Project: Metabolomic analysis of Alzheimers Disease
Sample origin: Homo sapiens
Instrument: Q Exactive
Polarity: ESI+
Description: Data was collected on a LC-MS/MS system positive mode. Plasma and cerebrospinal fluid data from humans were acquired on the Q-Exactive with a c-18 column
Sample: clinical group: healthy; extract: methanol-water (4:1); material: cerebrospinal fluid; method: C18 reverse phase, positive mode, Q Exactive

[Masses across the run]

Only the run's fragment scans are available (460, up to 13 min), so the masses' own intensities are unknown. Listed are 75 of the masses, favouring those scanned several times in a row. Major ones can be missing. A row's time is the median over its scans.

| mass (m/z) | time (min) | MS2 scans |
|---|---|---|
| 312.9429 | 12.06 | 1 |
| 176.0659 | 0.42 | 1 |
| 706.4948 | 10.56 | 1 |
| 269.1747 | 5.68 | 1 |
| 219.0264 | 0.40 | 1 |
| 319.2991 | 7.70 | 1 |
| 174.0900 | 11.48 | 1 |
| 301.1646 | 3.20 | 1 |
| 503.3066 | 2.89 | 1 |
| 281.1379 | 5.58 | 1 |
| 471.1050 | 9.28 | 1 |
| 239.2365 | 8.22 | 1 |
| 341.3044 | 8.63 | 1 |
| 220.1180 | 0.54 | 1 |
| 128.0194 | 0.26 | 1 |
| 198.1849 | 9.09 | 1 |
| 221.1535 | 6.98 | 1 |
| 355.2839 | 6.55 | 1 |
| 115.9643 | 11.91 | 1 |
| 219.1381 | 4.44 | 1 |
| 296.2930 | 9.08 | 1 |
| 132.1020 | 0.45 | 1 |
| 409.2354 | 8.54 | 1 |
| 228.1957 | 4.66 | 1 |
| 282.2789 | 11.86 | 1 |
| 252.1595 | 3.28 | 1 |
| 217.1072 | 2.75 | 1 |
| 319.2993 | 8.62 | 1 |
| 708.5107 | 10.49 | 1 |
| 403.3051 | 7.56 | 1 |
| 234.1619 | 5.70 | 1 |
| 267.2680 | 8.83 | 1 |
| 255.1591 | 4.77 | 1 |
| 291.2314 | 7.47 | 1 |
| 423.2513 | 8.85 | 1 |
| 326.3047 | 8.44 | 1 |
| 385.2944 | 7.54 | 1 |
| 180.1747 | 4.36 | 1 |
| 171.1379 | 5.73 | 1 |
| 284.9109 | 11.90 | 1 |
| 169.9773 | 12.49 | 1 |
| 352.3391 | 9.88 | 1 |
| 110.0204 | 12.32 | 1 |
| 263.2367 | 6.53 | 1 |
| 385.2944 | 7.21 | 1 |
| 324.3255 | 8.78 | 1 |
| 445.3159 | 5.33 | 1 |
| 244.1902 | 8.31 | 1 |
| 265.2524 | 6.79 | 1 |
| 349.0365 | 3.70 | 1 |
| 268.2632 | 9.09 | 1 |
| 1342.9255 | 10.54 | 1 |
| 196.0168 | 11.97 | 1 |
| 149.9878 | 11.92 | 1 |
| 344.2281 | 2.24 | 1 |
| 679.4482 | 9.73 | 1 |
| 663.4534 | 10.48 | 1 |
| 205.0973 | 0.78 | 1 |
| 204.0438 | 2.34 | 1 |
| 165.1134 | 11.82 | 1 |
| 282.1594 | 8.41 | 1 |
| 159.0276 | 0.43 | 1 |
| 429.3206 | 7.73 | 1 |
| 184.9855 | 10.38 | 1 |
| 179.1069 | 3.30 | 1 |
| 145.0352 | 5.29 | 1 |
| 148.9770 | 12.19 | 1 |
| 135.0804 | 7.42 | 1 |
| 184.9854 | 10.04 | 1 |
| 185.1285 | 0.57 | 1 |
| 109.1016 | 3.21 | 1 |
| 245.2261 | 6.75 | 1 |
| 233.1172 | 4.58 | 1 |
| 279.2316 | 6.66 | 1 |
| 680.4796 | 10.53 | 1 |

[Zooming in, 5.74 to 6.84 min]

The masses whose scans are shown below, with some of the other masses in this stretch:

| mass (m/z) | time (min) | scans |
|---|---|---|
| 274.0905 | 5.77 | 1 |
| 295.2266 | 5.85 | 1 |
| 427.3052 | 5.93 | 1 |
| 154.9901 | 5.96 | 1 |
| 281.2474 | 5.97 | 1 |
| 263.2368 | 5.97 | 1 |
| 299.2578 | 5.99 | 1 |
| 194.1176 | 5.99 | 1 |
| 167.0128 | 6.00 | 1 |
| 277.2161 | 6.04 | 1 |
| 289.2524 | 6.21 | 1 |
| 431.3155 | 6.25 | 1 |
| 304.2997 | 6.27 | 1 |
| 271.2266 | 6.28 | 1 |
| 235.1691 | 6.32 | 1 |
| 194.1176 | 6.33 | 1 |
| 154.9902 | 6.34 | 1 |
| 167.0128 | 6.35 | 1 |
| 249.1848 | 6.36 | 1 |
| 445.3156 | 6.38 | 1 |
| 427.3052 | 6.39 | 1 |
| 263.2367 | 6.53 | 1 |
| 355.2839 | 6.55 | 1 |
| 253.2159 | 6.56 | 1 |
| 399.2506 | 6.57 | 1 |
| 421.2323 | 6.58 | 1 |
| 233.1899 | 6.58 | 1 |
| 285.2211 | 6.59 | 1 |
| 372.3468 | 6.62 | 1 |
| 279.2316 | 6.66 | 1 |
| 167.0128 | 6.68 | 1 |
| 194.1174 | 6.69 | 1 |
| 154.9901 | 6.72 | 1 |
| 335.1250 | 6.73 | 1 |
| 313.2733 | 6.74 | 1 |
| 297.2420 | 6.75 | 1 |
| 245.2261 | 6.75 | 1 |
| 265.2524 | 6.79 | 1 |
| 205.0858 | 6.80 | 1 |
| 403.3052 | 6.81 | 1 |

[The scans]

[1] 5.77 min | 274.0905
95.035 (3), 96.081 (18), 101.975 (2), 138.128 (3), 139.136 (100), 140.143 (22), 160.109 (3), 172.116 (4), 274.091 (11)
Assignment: Small ions: 96.081 C6H10N+. Candidate ion formulas, none certain: C9H17NNaO7+ 0.08.

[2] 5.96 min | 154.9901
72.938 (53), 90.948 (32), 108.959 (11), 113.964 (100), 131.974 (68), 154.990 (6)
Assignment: Likely inorganic or metal-containing ion.

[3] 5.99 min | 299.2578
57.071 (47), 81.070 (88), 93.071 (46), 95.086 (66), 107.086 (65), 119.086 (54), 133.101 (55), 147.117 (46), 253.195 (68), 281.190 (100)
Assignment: Tentative composition C18H35O3+.
Annotated peaks: 147.117 C11H15+; 133.101 C10H13+; 119.086 C9H11+; 107.086 C8H11+; 95.086 C7H11+; 93.071 C7H9+; 81.070 C6H9+; 57.071 C4H9+

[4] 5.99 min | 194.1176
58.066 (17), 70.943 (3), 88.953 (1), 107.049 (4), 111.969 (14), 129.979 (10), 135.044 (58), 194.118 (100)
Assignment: [M]+ of C11H16NO2; best candidate, uncertain: (4-carboxyphenyl)methyl-trimethylazanium, C[N+](C)(C)Cc1ccc(C(=O)O)cc1.
Annotated peaks: 194.118 C11H16NO2+ precursor; 135.044 C8H7O2+ (C3H9N lost); 107.049 C7H7O+ (C4H9NO lost); 58.066 C3H8N+ (C8H8O2 lost)
Structure candidates for C11H16NO2 [M]+, most likely first: (4-carboxyphenyl)methyl-trimethylazanium, C[N+](C)(C)Cc1ccc(C(=O)O)cc1: 0.57; (3-carboxyphenyl)methyl-trimethylazanium, C[N+](C)(C)Cc1cccc(C(=O)O)c1: 0.06; not listed: 0.37

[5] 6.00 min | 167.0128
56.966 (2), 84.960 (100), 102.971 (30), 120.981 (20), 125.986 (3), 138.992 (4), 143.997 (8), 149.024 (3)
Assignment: Likely inorganic or metal-containing ion.

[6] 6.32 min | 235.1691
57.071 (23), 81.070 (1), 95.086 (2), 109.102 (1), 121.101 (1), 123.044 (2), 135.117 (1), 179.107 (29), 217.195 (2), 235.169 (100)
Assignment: Likely 3,5-Ditert-butyl-4-hydroxybenzaldehyde, CC(C)(C)c1cc(C=O)cc(C(C)(C)C)c1O (C15H22O2, [M+H]+).
Annotated peaks: 235.169 C15H23O2+ precursor; 179.107 C11H15O2+ (*c1cc(C=O)cc(C(C)(C)C)c1O); 123.044 C7H7O2+ (C8H16 lost); 95.086 C7H11+ (C8H12O2 lost); 81.070 C6H9+ (C9H14O2 lost); 57.071 C4H9+ (*C(C)(C)C)
Structure candidates for C15H22O2 [M+H]+, most likely first: 3,5-Ditert-butyl-4-hydroxybenzaldehyde, CC(C)(C)c1cc(C=O)cc(C(C)(C)C)c1O: 0.88; 3,5-Di-tert-butylsalicylaldehyde, CC(C)(C)c1cc(C=O)c(O)c(C(C)(C)C)c1: 0.06; not listed: 0.06

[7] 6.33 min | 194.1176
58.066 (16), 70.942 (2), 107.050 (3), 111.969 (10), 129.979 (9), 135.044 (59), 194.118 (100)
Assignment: [M]+ of C11H16NO2; best candidate, uncertain: (4-carboxyphenyl)methyl-trimethylazanium, C[N+](C)(C)Cc1ccc(C(=O)O)cc1.
Annotated peaks: 194.118 C11H16NO2+ precursor; 135.044 C8H7O2+ (C3H9N lost); 107.050 C7H7O+ (C4H9NO lost); 58.066 C3H8N+ (C8H8O2 lost)
Structure candidates for C11H16NO2 [M]+, most likely first: (4-carboxyphenyl)methyl-trimethylazanium, C[N+](C)(C)Cc1ccc(C(=O)O)cc1: 0.58; (3-carboxyphenyl)methyl-trimethylazanium, C[N+](C)(C)Cc1cccc(C(=O)O)c1: 0.06; not listed: 0.36

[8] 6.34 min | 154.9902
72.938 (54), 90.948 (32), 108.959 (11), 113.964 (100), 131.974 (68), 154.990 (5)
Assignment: Likely inorganic or metal-containing ion.

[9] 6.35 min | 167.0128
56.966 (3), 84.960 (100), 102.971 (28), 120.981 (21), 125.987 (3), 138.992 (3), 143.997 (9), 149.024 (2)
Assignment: Likely inorganic or metal-containing ion.

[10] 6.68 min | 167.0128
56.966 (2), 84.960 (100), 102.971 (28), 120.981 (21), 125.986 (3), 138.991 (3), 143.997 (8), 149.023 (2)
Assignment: Likely inorganic or metal-containing ion.

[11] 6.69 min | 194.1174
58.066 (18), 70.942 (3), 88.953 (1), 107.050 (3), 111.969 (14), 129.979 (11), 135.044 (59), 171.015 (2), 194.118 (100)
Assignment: Tentative composition C11H16NO2+. The call may need more than this one scan.
Annotated peaks: 194.118 C11H16NO2+ precursor; 135.044 C8H7O2+ (C3H9N lost); 107.050 C7H7O+ (C4H9NO lost); 58.066 C3H8N+ (C8H8O2 lost)
Structure candidates for C11H16NO2 [M]+, most likely first: (4-carboxyphenyl)methyl-trimethylazanium, C[N+](C)(C)Cc1ccc(C(=O)O)cc1: 0.41; (3-carboxyphenyl)methyl-trimethylazanium, C[N+](C)(C)Cc1cccc(C(=O)O)c1: 0.04; not listed: 0.55

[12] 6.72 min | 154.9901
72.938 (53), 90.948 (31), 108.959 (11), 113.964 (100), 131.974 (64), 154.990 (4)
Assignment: Likely inorganic or metal-containing ion.

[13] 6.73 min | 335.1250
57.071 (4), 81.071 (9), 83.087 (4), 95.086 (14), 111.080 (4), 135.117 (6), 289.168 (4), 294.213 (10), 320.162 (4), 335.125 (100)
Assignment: Tentative composition C19H20NaO4+.
Annotated peaks: 335.125 C19H20NaO4+ precursor; 135.117 C10H15+; 111.080 C7H11O+; 95.086 C7H11+; 81.071 C6H9+; 57.071 C4H9+
Structure candidates for C19H20O4 [M+Na]+, most likely first: O=C1CC(O)CCCCc2ccc(cc2)Oc2cc1ccc2O: 0.11; O=C1CCc2ccc(cc2)Oc2cc(ccc2O)CCC(O)C1: 0.04; not listed: 0.85

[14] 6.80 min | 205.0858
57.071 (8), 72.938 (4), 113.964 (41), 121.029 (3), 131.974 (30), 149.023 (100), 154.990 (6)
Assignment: Likely Monobutyl phthalate, CCCCOC(=O)c1ccccc1C(=O)O (C12H14O4, [M+H-H2O]+). Class: Benzene and substituted derivatives.
Annotated peaks: 149.023 C8H5O3+ (*C(=O)c1ccccc1C(=O)O); 57.071 C4H9+ (*CCCC)
Structure candidates for C12H14O4 [M+H-H2O]+, most likely first: Monobutyl phthalate, CCCCOC(=O)c1ccccc1C(=O)O: 0.74; not listed: 0.26

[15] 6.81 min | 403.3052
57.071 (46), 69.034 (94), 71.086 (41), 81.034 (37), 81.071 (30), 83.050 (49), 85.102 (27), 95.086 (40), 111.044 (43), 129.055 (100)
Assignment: [M+H]+ of C22H42O6; a weak lead is Span 40, CCCCCCCCCCCCCCCC(=O)OCC(O)C1OCC(O)C1O or something close to it. Class: Fatty Acyls.
Annotated peaks: 129.055 C6H9O3+; 111.044 C6H7O2+; 95.086 C7H11+; 85.102 C6H13+; 83.050 C5H7O+; 81.071 C6H9+; 81.034 C5H5O+; 71.086 C5H11+; 69.034 C4H5O+; 57.071 C4H9+

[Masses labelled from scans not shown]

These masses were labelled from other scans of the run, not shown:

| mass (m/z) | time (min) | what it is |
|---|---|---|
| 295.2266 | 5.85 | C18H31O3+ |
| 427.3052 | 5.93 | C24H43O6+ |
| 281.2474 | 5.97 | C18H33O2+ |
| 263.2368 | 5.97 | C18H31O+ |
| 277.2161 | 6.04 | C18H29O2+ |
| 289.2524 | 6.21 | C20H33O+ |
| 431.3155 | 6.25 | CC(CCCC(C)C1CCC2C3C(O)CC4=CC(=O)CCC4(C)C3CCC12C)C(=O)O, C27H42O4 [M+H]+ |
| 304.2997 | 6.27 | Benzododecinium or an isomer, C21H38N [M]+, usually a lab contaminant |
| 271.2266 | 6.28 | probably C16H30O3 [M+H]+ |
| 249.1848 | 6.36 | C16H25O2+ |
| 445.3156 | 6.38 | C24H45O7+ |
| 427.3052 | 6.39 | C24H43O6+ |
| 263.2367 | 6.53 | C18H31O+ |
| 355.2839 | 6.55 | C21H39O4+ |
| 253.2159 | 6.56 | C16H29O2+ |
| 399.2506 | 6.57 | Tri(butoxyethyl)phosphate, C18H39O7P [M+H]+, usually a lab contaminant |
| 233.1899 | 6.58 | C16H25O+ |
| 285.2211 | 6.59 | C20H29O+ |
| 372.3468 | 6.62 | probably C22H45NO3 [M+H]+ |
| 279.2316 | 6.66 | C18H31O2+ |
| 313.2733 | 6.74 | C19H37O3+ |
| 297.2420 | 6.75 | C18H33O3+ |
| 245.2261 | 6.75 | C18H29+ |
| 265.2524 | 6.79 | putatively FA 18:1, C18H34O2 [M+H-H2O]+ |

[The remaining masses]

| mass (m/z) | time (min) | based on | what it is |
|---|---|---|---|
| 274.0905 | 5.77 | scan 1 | unassigned |
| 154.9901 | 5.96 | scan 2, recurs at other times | probably an inorganic or metal-containing ion (perhaps background, or a peak's tail) |
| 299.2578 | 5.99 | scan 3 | tentatively C18H35O3+ |
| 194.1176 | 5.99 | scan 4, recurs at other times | tentatively (4-carboxyphenyl)methyl-trimethylazanium, C11H16NO2 [M]+, usually a lab contaminant (perhaps background, or a peak's tail) |
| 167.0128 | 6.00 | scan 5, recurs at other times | probably an inorganic or metal-containing ion (perhaps background, or a peak's tail) |
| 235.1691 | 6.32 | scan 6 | likely 3,5-Ditert-butyl-4-hydroxybenzaldehyde, C15H22O2 [M+H]+, usually a lab contaminant |
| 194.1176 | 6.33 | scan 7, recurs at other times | tentatively (4-carboxyphenyl)methyl-trimethylazanium, C11H16NO2 [M]+, usually a lab contaminant (perhaps background, or a peak's tail) |
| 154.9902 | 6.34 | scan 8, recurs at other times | probably an inorganic or metal-containing ion (perhaps background, or a peak's tail) |
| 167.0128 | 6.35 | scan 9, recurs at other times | probably an inorganic or metal-containing ion (perhaps background, or a peak's tail) |
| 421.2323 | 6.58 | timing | probably [M+Na]+ of the molecule that gives 399.2506 (Tri(butoxyethyl)phosphate), usually a lab contaminant |
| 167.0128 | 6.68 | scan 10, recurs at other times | probably an inorganic or metal-containing ion (perhaps background, or a peak's tail) |
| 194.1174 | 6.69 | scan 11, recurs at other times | tentatively C11H16NO2+ (perhaps background, or a peak's tail) |
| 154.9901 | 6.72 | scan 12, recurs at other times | probably an inorganic or metal-containing ion (perhaps background, or a peak's tail) |
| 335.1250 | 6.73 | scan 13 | tentatively C19H20NaO4+ |
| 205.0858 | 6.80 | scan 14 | likely Monobutyl phthalate, C12H14O4 [M+H-H2O]+, usually a lab contaminant |
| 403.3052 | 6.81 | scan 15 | tentatively Span 40 or an isomer, C22H42O6 [M+H]+, usually a lab contaminant |

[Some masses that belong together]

- At 6.57 min, 2 masses probably come from one molecule, Tri(butoxyethyl)phosphate (C18H39O7P), usually a lab contaminant: 399.2506 [M+H]+ and 421.2323 [M+Na]+.